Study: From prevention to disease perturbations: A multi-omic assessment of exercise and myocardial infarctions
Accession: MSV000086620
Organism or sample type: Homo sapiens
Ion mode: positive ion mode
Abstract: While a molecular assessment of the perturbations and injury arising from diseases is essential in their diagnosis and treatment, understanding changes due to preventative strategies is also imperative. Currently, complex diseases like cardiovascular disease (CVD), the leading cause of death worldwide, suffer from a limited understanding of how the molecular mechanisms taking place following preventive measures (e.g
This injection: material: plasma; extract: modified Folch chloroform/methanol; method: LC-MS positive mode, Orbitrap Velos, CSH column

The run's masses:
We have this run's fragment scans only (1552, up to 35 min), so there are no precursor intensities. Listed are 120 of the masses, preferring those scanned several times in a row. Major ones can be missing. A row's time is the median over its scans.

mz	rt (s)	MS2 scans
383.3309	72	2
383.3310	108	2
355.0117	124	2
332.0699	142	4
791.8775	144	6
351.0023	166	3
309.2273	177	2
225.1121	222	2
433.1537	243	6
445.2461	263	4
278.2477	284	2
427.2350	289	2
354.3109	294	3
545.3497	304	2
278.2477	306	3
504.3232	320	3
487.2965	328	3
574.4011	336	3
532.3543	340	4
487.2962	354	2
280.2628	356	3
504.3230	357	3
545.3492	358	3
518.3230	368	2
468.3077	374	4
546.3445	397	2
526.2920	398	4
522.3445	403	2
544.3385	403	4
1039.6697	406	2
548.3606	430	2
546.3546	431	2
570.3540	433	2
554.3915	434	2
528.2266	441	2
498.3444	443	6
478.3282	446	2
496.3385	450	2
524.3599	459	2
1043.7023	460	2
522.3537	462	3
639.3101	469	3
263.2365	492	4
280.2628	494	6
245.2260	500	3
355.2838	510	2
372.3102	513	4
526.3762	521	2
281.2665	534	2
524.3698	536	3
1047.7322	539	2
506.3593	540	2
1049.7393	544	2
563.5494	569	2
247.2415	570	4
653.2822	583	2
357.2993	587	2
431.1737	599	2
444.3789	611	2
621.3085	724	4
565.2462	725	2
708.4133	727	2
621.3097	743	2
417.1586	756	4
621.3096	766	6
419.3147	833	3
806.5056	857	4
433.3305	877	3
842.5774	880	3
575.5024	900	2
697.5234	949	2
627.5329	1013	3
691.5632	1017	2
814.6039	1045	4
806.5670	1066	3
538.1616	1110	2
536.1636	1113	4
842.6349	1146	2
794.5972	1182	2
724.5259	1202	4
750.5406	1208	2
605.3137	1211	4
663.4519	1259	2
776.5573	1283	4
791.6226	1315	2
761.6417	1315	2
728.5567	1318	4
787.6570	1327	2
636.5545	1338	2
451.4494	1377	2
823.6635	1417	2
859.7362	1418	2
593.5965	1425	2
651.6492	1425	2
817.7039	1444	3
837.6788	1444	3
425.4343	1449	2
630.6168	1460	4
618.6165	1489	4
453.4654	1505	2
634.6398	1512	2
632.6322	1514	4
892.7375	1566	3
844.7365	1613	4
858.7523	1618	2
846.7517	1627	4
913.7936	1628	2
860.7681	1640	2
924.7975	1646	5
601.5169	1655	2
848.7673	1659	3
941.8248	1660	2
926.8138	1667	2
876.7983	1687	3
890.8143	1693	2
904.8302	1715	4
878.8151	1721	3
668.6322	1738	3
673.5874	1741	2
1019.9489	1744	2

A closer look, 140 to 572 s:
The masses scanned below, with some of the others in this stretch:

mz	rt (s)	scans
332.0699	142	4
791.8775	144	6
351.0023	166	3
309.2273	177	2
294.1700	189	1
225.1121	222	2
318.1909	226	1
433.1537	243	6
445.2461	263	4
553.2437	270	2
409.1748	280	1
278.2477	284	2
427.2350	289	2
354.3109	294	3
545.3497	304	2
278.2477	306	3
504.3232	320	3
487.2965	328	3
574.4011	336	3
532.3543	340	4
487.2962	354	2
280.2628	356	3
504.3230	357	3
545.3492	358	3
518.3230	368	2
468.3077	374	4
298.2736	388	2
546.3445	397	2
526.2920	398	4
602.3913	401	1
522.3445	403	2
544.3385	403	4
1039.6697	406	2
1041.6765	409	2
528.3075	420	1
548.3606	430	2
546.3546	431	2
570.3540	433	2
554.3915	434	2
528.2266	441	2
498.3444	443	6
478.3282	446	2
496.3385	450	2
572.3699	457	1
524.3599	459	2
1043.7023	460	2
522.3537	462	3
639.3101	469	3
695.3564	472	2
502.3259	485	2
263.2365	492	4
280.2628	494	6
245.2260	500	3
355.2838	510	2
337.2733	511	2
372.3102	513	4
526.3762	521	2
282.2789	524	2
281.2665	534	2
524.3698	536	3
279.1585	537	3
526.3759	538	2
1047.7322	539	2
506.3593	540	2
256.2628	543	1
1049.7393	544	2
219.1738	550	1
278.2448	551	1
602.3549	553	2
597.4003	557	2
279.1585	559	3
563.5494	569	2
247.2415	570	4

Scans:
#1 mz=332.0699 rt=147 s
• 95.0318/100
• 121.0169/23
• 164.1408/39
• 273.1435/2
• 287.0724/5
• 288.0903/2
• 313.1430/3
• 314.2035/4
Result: The ion is C15H14N3O4S+. A better scan would help confirm this. Much of the strong signal is not assigned to this ion.

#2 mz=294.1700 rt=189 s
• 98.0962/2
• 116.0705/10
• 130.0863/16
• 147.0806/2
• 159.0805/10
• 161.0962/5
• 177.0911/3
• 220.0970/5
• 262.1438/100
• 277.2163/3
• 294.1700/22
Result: Ranked ion formulas (unconfirmed): C16H24NO4+, score 0.74. Under C16H24NO4+: assigned ions: 262.1438 C15H20NO3+, 220.0970 C12H14NO3+, 161.0962 C11H13O+, 159.0805 C11H11O+, 130.0863 C6H12NO2+, 116.0705 C5H10NO2+. Precursor loses CH4O to 262.1438.

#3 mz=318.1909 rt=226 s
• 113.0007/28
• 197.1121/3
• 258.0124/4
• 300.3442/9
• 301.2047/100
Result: Ion formula probably C15H28NO6+. A better scan would help confirm this. Much of the strong signal is not assigned to this ion.

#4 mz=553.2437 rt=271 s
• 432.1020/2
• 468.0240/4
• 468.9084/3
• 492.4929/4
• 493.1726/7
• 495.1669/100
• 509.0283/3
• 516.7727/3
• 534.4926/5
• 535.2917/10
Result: Ion formula probably C32H33N4O5+. Confidence 0.56.
Peak formulas, by exact mass: 495.1669: C28H23N4O5+ (loss of C4H10)

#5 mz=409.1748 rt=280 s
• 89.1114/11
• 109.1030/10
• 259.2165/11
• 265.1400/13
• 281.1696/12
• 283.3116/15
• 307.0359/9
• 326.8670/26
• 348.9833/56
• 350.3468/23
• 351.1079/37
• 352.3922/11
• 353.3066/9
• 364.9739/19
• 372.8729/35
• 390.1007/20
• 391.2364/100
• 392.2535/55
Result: Ion formula probably C23H25N2O5+.

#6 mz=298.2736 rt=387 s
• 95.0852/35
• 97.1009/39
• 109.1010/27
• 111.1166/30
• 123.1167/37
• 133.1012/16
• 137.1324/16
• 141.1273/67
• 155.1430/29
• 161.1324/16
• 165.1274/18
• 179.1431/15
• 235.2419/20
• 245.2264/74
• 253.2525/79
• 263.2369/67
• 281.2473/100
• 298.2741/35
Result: The ion is C18H36NO2+. Confidence 0.98.
Peak formulas, by exact mass: 95.0852: C7H11+; 97.1009: C7H13+; 109.1010: C8H13+; 111.1166: C8H15+; 123.1167: C9H15+; 133.1012: C10H13+; 137.1324: C10H17+; 141.1273: C9H17O+; 155.1430: C10H19O+; 161.1324: C12H17+; 235.2419: C17H31+ (loss of CH5NO2); 245.2264: C18H29+ (loss of 2 H2O + NH3); 253.2525: C17H33O+ (loss of CH3NO); 263.2369: C18H31O+ (loss of H2O + NH3); 281.2473: C18H33O2+ (loss of NH3); 298.2741: C18H36NO2+ (precursor)

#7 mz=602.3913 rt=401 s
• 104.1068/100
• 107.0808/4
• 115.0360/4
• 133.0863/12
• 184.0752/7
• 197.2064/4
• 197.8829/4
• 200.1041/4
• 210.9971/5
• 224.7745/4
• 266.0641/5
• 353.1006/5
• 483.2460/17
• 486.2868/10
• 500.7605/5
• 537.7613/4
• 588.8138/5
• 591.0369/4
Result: By mass alone: 133.0863 C6H13O3+, 104.1068 C5H14NO+.

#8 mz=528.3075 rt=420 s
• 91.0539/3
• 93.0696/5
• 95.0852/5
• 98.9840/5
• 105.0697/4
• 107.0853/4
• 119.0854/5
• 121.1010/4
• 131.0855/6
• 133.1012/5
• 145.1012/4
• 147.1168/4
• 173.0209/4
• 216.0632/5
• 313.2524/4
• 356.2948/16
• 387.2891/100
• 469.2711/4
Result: LPE 22:5, C27H46NO7P, [M+H]+; lysophosphatidylethanolamine by its class-specific fragments.
Peak formulas, by exact mass: 93.0696: C7H9+; 95.0852: C7H11+; 98.9840: H4O4P+; 119.0854: C9H11+; 121.1010: C9H13+; 131.0855: C10H11+; 133.1012: C10H13+; 145.1012: C11H13+; 173.0209: C3H10O6P+; 216.0632: C5H15NO6P+; 356.2948: C24H38NO+; 387.2891: C25H39O3+

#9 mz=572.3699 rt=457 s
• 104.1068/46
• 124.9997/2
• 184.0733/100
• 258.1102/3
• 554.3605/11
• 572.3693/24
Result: [M+H]+ of LPC 22:4, C30H54NO7P (rule-based lipid annotation).
Peak formulas, by exact mass: 104.1068: C5H14NO+; 184.0733: C5H15NO4P+; 554.3605: C30H53NO6P+ (loss of H2O); 572.3693: C30H55NO7P+ (precursor)

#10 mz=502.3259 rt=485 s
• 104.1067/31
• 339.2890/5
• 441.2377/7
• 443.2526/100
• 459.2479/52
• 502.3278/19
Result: Likely the lipid LPC O-16:1 (C24H50NO6P, [M+Na]+). Confidence 0.83.
Peak formulas, by exact mass: 104.1067: C5H14NO+; 339.2890: C21H39O3+; 443.2526: C21H41NaO6P+ (loss of C3H9N); 502.3278: C24H50NNaO6P+ (precursor)

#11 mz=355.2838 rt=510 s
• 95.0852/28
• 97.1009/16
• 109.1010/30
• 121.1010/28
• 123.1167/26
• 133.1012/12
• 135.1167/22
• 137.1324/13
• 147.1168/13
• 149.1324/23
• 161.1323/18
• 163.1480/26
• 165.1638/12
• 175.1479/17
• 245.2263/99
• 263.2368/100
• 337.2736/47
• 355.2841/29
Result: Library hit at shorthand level: MG 18:2 | C21H38O4 | [M+H]+.
Peak formulas, by exact mass: 95.0852: C7H11+; 97.1009: C7H13+; 109.1010: C8H13+; 121.1010: C9H13+; 123.1167: C9H15+; 133.1012: C10H13+; 135.1167: C10H15+; 137.1324: C10H17+; 147.1168: C11H15+; 149.1324: C11H17+; 161.1323: C12H17+; 163.1480: C12H19+; 165.1638: C12H21+; 175.1479: C13H19+; 245.2263: C18H29+; 263.2368: C18H31O+ (loss of C3H8O3); 337.2736: C21H37O3+ (loss of H2O); 355.2841: C21H39O4+ (precursor)

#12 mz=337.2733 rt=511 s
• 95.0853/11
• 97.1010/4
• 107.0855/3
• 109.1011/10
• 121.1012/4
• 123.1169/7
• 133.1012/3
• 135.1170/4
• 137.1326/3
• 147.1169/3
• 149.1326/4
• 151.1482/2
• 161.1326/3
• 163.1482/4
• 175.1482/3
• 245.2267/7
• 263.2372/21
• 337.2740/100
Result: Elutes with scan 11, and the two masses fit one molecule, C21H38O4, as [M+H]+ there and [M+H-H2O]+ here. That would make the ion C21H37O3+.
Peak formulas, by exact mass: 95.0853: C7H11+; 97.1010: C7H13+; 107.0855: C8H11+; 109.1011: C8H13+; 121.1012: C9H13+; 123.1169: C9H15+; 133.1012: C10H13+; 135.1170: C10H15+; 137.1326: C10H17+; 147.1169: C11H15+; 149.1326: C11H17+; 151.1482: C11H19+; 161.1326: C12H17+; 163.1482: C12H19+; 175.1482: C13H19+; 245.2267: C18H29+ (loss of C3H8O3); 263.2372: C18H31O+ (loss of C3H6O2); 337.2740: C21H37O3+ (precursor)

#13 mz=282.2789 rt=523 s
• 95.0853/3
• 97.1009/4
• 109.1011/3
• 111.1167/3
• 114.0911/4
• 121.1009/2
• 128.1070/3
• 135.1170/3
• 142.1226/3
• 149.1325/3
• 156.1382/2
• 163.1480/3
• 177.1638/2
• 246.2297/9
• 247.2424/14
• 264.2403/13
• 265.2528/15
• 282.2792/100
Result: A weak lead: FA 18:1 amide, C18H35NO, [M+H]+. Confidence 0.52.
Peak formulas, by exact mass: 95.0853: C7H11+; 97.1009: C7H13+; 109.1011: C8H13+; 111.1167: C8H15+; 114.0911: C6H12NO+; 121.1009: C9H13+; 128.1070: C7H14NO+; 135.1170: C10H15+; 142.1226: C8H16NO+; 149.1325: C11H17+; 156.1382: C9H18NO+; 247.2424: C18H31+ (loss of H2O + NH3); 265.2528: C18H33O+ (loss of NH3); 282.2792: C18H36NO+ (precursor)

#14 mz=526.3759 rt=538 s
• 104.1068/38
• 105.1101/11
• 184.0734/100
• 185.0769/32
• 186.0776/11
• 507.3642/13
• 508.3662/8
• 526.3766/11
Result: Ion formula probably C26H55NO7P+. Confidence 0.90. Likely class: Glycerophospholipids. What was isolated is the M+2 isotope of that ion.

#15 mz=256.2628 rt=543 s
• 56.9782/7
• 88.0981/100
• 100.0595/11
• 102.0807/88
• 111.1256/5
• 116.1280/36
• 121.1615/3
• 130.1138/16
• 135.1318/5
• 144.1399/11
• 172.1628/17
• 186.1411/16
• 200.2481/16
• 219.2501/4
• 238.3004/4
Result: Ion formula probably C16H34NO+. A better scan would help confirm this.

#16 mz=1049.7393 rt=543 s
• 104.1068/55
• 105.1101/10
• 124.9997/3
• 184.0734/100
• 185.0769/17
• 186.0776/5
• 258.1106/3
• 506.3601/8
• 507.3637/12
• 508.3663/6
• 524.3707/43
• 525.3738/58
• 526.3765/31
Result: Ion formula probably C52H109N2O14P2+. What was isolated is the M+2 isotope of that ion. Confidence 0.68.

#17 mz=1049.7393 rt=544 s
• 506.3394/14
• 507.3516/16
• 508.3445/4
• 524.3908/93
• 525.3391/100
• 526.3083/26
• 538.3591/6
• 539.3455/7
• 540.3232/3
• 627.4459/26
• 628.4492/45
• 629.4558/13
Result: The ion is C52H109N2O14P2+. What was isolated is the M+2 isotope of that ion.

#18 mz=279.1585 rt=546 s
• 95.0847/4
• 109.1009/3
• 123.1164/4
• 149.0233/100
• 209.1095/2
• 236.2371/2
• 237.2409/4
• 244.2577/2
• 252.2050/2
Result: C16H23O4+; most likely C16H22O4 as [M+H]+. No structure assigned. Confidence 0.99.
Peak formulas, by exact mass: 95.0847: C7H11+; 149.0233: C8H5O3+

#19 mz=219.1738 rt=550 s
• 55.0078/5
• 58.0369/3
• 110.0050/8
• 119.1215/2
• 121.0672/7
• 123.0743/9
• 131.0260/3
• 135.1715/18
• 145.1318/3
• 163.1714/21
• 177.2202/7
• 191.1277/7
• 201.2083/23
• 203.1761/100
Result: Ion formula probably C15H23O+. A better scan would help confirm this. Much of the strong signal is not assigned to this ion.

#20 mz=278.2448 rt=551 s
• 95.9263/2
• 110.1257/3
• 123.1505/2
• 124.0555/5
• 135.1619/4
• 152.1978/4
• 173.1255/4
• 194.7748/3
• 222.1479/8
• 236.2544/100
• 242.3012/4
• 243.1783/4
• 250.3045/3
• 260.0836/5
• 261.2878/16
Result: Ion formula probably C16H33NNaO+. Another ion of the same compound would help confirm this. Much of the strong signal is not assigned to this ion.

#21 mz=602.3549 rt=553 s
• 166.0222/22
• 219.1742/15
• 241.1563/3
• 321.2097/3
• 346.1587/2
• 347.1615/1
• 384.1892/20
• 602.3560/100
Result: Likely Cn1c(=O)n(Cc2cc(C(C)(C)C)c(O)c(C(C)(C)C)c2)c(=O)n(Cc2cc(C(C)(C)C)c(O)c(C(C)(C)C)c2)c1=O (C34H49N3O5, [M+Na]+). Confidence 0.77.
Structure candidates for C34H49N3O5 [M+Na]+, most likely first: Cn1c(=O)n(Cc2cc(C(C)(C)C)c(O)c(C(C)(C)C)c2)c(=O)n(Cc2cc(C(C)(C)C)c(O)c(C(C)(C)C)c2)c1=O (77%); not listed (23%)
Peak formulas, by exact mass: 166.0222: C4H5N3NaO3+; 219.1742: C15H23O+; 241.1563: C15H22NaO+; 321.2097: C22H27NO+•; 384.1892: C19H27N3NaO4+; 602.3560: C34H49N3NaO5+ (precursor)

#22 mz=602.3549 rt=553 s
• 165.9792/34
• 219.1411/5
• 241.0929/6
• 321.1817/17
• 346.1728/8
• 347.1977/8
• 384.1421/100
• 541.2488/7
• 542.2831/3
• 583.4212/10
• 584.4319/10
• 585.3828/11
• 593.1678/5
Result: The ion is C34H49N3NaO5+. A better scan would help confirm this.

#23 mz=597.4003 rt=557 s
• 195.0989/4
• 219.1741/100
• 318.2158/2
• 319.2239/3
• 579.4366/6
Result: Comes out with scan 21, and the two masses fit one molecule, C34H49N3O5, as [M+Na]+ there and [M+NH4]+ here. Likely Cn1c(=O)n(Cc2cc(C(C)(C)C)c(O)c(C(C)(C)C)c2)c(=O)n(Cc2cc(C(C)(C)C)c(O)c(C(C)(C)C)c2)c1=O (C34H49N3O5, [M+NH4]+). Another ion of the same compound would help confirm this. Confidence 0.72.
Peak formulas, by exact mass: 219.1741: C15H23O+

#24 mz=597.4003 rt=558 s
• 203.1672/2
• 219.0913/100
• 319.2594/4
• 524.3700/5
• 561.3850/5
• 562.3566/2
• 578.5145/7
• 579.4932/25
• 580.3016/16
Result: Comes out with scan 21, and together they fit one molecule, C34H49N3O5, as [M+Na]+ there and [M+NH4]+ here. So this ion is probably C34H53N4O5+.
Peak formulas, by exact mass: 219.0913: C15H11N2+

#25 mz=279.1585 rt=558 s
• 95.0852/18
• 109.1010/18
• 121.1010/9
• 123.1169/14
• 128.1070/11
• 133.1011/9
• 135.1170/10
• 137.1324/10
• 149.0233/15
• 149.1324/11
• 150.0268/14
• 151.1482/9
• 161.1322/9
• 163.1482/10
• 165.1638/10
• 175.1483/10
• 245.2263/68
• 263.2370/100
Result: C16H23O4+; most likely C16H22O4 as [M+H]+. No structure assigned. Much of the strong signal is not assigned to this ion.

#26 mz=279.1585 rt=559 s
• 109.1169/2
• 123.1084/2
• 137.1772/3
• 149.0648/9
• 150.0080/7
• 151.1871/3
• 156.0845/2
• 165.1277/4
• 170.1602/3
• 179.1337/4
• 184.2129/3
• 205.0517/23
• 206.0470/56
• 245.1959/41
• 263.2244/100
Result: The ion is C16H23O4+. A better scan would help confirm this. Much of the strong signal is not assigned to this ion.

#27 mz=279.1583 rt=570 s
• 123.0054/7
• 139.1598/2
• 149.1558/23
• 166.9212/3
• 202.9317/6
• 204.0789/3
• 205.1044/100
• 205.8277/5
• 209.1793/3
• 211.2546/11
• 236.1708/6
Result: The ion is C16H23O4+. A better scan would help confirm this. Much of the strong signal is not assigned to this ion.

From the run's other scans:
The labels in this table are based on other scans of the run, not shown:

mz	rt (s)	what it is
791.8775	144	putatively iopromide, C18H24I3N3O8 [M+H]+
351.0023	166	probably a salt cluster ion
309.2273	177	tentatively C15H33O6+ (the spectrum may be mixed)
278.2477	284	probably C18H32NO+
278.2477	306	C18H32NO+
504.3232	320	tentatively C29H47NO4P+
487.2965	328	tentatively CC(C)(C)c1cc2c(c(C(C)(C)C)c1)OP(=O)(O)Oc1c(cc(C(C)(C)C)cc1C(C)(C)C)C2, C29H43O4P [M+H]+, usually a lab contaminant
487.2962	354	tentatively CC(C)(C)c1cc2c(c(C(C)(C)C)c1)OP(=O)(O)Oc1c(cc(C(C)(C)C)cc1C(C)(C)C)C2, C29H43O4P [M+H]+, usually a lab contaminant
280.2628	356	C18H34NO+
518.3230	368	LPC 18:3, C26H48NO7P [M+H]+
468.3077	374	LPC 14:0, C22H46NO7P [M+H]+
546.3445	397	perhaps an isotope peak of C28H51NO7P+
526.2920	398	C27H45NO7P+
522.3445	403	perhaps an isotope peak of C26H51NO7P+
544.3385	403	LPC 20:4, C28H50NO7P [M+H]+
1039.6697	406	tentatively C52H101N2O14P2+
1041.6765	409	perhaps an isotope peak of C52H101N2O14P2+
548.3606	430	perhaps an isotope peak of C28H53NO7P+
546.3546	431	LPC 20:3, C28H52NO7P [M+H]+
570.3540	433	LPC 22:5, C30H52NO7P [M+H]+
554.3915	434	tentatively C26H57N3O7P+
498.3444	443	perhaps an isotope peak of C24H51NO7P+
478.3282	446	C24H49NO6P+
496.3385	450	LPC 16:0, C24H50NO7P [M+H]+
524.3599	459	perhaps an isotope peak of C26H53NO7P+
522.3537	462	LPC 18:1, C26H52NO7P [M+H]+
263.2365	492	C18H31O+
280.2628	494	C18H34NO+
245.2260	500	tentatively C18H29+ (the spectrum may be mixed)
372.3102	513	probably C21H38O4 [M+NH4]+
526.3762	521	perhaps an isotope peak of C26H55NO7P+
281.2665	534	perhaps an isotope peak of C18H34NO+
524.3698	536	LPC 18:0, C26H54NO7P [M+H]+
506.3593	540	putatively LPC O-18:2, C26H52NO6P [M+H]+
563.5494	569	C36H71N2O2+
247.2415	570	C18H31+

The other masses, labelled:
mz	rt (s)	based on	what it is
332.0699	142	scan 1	probably C15H14N3O4S+ (the spectrum may be mixed)
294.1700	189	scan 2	unassigned
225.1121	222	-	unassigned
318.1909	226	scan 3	tentatively C15H28NO6+ (the spectrum may be mixed)
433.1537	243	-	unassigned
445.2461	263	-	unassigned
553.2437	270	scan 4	tentatively C32H33N4O5+
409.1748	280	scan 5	tentatively C23H25N2O5+
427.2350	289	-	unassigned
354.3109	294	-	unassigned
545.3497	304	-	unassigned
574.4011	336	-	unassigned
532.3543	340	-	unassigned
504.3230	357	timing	probably [M+NH4]+ of the molecule that gives 487.2962 (C29H43O4P), usually a lab contaminant
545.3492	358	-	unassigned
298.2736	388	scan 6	C18H36NO2+
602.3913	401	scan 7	unassigned
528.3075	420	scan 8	LPE 22:5, C27H46NO7P [M+H]+
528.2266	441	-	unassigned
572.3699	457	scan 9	LPC 22:4, C30H54NO7P [M+H]+
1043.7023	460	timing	probably [2M+H]+ of the molecule that gives 522.3537 (LPC 18:1)
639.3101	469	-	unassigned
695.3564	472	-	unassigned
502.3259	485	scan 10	likely LPC O-16:1, C24H50NO6P [M+Na]+
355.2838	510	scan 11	putatively MG 18:2, C21H38O4 [M+H]+
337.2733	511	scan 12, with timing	probably [M+H-H2O]+ of the molecule that gives 355.2838 (putatively MG 18:2)
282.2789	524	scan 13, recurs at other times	tentatively FA 18:1 amide, C18H35NO [M+H]+, usually a lab contaminant (perhaps background, or a peak's tail)
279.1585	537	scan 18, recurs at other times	probably C16H22O4 [M+H]+ (perhaps background, or a peak's tail)
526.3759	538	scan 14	perhaps an isotope peak of C26H55NO7P+
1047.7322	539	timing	probably [2M+H]+ of the molecule that gives 524.3698 (LPC 18:0)
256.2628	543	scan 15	tentatively C16H34NO+
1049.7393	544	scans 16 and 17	perhaps an isotope peak of C52H109N2O14P2+
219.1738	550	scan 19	tentatively C15H23O+ (the spectrum may be mixed)
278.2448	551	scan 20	tentatively C16H33NNaO+ (the spectrum may be mixed)
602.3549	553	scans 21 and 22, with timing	probably [M+Na]+ of the molecule that gives 597.4003 (C34H49N3O5), usually a lab contaminant
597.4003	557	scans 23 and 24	likely Cn1c(=O)n(Cc2cc(C(C)(C)C)c(O)c(C(C)(C)C)c2)c(=O)n(Cc2cc(C(C)(C)C)c(O)c(C(C)(C)C)c2)c1=O, C34H49N3O5 [M+NH4]+, usually a lab contaminant
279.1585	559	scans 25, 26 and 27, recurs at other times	probably C16H22O4 [M+H]+ (the spectrum may be mixed) (perhaps background, or a peak's tail)

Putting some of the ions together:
- At 354 s, 2 masses probably come from one molecule, tentatively CC(C)(C)c1cc2c(c(C(C)(C)C)c1)OP(=O)(O)Oc1c(cc(C(C)(C)C)cc1C(C)(C)C)C2 (C29H43O4P), usually a lab contaminant: 487.2962 [M+H]+ and 504.3230 [M+NH4]+.
- At 462 s, 2 masses probably come from one molecule, LPC 18:1 (C26H52NO7P): 522.3537 [M+H]+ and 1043.7023 [2M+H]+.
- At 510 s, 2 masses probably come from one molecule, putatively MG 18:2 (C21H38O4): 355.2838 [M+H]+ and 337.2733 [M+H-H2O]+.
- At 536 s, 2 masses probably come from one molecule, LPC 18:0 (C26H54NO7P): 524.3698 [M+H]+ and 1047.7322 [2M+H]+.
- At 557 s, 2 masses probably come from one molecule, likely Cn1c(=O)n(Cc2cc(C(C)(C)C)c(O)c(C(C)(C)C)c2)c(=O)n(Cc2cc(C(C)(C)C)c(O)c(C(C)(C)C)c2)c1=O (C34H49N3O5), usually a lab contaminant: 597.4003 [M+NH4]+ and 602.3549 [M+Na]+.